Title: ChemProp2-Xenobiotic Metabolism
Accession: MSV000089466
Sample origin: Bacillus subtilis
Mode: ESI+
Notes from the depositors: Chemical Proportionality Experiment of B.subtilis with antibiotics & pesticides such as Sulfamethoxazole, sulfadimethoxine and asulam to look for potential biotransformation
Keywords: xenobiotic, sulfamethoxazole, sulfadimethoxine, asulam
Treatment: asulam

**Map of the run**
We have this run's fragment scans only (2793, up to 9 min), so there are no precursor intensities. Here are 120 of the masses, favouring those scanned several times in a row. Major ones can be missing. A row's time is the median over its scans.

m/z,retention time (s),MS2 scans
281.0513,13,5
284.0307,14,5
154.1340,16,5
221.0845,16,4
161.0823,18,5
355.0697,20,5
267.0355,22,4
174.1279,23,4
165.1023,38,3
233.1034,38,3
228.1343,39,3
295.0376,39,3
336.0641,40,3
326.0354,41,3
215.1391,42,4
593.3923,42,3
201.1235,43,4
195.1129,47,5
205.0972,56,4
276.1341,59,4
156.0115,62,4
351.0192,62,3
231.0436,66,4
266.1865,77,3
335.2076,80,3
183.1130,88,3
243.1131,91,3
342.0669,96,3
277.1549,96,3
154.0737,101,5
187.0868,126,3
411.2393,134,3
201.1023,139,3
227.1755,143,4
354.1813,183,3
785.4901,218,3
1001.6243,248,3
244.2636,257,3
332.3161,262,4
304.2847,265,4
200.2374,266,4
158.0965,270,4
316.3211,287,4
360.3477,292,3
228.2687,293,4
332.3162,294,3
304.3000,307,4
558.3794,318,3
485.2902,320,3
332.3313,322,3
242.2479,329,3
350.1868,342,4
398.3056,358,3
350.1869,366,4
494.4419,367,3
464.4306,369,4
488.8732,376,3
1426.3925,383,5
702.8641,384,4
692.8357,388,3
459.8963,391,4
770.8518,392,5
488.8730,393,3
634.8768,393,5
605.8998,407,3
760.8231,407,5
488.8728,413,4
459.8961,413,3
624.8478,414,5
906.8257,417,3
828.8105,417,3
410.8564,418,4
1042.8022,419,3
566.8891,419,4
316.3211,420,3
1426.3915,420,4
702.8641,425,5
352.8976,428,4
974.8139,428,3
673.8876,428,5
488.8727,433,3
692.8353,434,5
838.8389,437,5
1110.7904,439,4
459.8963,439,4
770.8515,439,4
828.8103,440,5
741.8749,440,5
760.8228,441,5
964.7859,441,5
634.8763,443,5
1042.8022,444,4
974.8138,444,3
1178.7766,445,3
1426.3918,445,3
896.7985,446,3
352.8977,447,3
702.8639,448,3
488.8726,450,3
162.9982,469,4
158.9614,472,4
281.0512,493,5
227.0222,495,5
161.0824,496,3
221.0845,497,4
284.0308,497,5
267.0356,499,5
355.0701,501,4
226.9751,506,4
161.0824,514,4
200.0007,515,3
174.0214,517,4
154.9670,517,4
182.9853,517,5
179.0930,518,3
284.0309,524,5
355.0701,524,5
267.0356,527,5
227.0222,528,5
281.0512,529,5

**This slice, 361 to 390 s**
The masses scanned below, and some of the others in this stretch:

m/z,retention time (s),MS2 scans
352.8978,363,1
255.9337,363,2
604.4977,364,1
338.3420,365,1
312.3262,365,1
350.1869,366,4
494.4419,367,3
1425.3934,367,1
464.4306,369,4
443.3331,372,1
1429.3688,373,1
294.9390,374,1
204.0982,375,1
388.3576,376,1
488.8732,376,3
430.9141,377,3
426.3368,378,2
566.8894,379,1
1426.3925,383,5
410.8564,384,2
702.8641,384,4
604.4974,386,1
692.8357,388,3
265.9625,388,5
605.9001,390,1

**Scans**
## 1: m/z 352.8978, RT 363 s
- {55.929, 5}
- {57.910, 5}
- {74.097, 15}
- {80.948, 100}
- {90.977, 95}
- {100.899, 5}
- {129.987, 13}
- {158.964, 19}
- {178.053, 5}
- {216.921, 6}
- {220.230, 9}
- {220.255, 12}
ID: Likely inorganic or metal-containing ion. Confidence 0.80.

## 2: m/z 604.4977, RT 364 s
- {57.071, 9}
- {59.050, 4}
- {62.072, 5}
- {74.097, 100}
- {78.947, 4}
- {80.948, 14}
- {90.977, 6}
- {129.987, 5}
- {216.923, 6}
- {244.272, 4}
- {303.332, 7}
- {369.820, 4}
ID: By mass alone: 74.097 C4H12N+. Candidate ion formulas, none certain: C34H70NO5S+ 0.14. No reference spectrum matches.

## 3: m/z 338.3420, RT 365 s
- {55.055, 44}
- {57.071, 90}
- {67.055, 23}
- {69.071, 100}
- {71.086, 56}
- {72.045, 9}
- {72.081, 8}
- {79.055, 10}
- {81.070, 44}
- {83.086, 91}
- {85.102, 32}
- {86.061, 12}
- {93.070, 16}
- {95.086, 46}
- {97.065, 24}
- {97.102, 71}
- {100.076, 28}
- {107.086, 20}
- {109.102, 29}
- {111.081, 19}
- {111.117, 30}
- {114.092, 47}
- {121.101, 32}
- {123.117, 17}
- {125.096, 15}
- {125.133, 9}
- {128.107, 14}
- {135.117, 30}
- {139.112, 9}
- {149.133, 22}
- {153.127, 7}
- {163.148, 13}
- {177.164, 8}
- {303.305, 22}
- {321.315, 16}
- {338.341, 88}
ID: C22H44NO+; most likely C22H43NO as [M+H]+. No structure assigned. Confidence 0.93. Likely class: Fatty Acyls.
Peak assignments:
- 55.055 C4H7+
- 57.071 C4H9+
- 67.055 C5H7+
- 69.071 C5H9+
- 71.086 C5H11+
- 72.045 C3H6NO+
- 72.081 C4H10N+
- 79.055 C6H7+
- 81.070 C6H9+
- 83.086 C6H11+
- 85.102 C6H13+
- 86.061 C4H8NO+
- 93.070 C7H9+
- 95.086 C7H11+
- 97.065 C6H9O+
- 97.102 C7H13+
- 100.076 C5H10NO+
- 107.086 C8H11+
- 109.102 C8H13+
- 111.081 C7H11O+
- 111.117 C8H15+
- 114.092 C6H12NO+
- 121.101 C9H13+
- 123.117 C9H15+
- 125.096 C8H13O+
- 125.133 C9H17+
- 128.107 C7H14NO+
- 135.117 C10H15+
- 139.112 C9H15O+ (C13H29N lost)
- 149.133 C11H17+
- 153.127 C10H17O+ (C12H27N lost)
- 163.148 C12H19+
- 177.164 C13H21+
- 303.305 C22H39+ (H2O + NH3 lost)
- 321.315 C22H41O+ (NH3 lost)
- 338.341 precursor

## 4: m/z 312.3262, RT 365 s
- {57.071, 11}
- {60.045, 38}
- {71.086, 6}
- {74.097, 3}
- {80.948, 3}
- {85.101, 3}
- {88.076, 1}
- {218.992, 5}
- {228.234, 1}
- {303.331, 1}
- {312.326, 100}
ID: Tentatively N-octadecylacetamide, CCCCCCCCCCCCCCCCCCNC(C)=O or a related isomer (C20H41NO, [M+H]+). Confidence 0.67.
Peak assignments:
- 57.071 C4H9+
- 60.045 C2H6NO+
- 71.086 C5H11+
- 74.097 C4H12N+
- 85.101 C6H13+
- 312.326 precursor

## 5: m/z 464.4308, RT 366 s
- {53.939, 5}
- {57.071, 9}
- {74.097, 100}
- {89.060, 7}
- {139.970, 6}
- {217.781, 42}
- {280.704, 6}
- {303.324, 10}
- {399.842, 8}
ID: By mass alone: 89.060 C4H9O2+, 74.097 C4H12N+. No confident formula. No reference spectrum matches.

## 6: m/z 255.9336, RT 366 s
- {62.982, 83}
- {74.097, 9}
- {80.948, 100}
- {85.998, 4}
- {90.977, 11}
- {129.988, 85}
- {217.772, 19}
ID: Likely inorganic or metal-containing ion. Confidence 0.80.

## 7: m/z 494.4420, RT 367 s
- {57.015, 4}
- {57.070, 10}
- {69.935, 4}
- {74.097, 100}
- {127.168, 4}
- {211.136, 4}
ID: By mass alone: 74.097 C4H12N+, 57.070 C4H9+. No confident formula. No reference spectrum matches.

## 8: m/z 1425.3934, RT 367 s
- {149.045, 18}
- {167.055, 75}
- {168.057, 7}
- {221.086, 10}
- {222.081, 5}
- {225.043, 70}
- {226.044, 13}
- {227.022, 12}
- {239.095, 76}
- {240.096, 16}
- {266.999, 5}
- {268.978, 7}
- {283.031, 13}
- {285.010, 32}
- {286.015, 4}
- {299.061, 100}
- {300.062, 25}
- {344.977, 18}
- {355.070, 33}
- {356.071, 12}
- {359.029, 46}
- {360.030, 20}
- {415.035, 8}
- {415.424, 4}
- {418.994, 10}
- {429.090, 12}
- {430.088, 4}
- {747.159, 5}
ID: Likely siloxane background ion. Confidence 0.95.

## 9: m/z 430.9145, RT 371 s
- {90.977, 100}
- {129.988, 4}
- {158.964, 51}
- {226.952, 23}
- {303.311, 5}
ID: Likely salt cluster ion. Confidence 0.84.

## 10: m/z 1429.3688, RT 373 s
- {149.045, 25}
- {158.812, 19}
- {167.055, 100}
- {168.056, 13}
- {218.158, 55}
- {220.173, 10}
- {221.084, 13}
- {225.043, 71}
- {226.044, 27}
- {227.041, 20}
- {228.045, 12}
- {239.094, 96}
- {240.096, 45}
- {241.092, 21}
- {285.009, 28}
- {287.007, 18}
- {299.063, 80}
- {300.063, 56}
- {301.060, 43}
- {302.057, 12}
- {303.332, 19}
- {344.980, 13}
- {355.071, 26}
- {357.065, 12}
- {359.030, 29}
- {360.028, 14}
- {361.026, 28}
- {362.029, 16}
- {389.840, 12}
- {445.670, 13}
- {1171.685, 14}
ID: Likely siloxane background ion. Confidence 0.95.

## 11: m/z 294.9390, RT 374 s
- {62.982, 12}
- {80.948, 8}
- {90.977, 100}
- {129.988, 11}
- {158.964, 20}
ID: Likely salt cluster ion. Confidence 0.80.

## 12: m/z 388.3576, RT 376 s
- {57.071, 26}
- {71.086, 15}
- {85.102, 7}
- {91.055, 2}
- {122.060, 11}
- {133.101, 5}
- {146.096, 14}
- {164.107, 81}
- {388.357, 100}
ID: C26H46NO+; most likely C26H45NO as [M+H]+. No structure assigned. Confidence 0.74.
Peak assignments:
- 57.071 C4H9+
- 71.086 C5H11+
- 85.102 C6H13+
- 122.060 C7H8NO+
- 133.101 C10H13+
- 146.096 C10H12N+
- 164.107 C10H14NO+
- 388.357 precursor

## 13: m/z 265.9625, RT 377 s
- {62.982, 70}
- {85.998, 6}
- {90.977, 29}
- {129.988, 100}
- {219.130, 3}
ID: Likely inorganic or metal-containing ion. Confidence 0.80.

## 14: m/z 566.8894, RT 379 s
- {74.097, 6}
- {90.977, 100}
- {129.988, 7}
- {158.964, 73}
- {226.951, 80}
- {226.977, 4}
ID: Likely salt cluster ion. Confidence 0.80.

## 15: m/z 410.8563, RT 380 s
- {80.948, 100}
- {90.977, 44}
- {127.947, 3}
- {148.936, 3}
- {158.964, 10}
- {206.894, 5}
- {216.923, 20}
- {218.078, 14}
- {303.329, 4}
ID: Likely inorganic or metal-containing ion. Confidence 0.80.

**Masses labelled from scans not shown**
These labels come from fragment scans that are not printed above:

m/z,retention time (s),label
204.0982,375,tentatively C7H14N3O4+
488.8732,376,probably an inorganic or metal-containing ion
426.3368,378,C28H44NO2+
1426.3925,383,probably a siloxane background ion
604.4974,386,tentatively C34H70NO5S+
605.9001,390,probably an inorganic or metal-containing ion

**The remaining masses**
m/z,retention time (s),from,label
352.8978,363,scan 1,probably an inorganic or metal-containing ion
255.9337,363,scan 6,probably an inorganic or metal-containing ion
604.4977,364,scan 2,unlabelled
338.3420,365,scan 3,probably C22H43NO [M+H]+
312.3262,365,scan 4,"tentatively N-octadecylacetamide or an isomer, C20H41NO [M+H]+"
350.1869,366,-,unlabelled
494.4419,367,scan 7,unlabelled
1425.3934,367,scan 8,probably a siloxane background ion
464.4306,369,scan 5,unlabelled
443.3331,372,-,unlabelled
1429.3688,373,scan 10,probably a siloxane background ion
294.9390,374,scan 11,probably a salt cluster ion
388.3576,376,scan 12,probably C26H45NO [M+H]+
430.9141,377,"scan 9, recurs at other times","probably a salt cluster ion (perhaps background, or a peak's tail)"
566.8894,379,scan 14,probably a salt cluster ion
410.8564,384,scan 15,probably an inorganic or metal-containing ion
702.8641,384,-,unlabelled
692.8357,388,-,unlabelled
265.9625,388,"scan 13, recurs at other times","probably an inorganic or metal-containing ion (perhaps background, or a peak's tail)"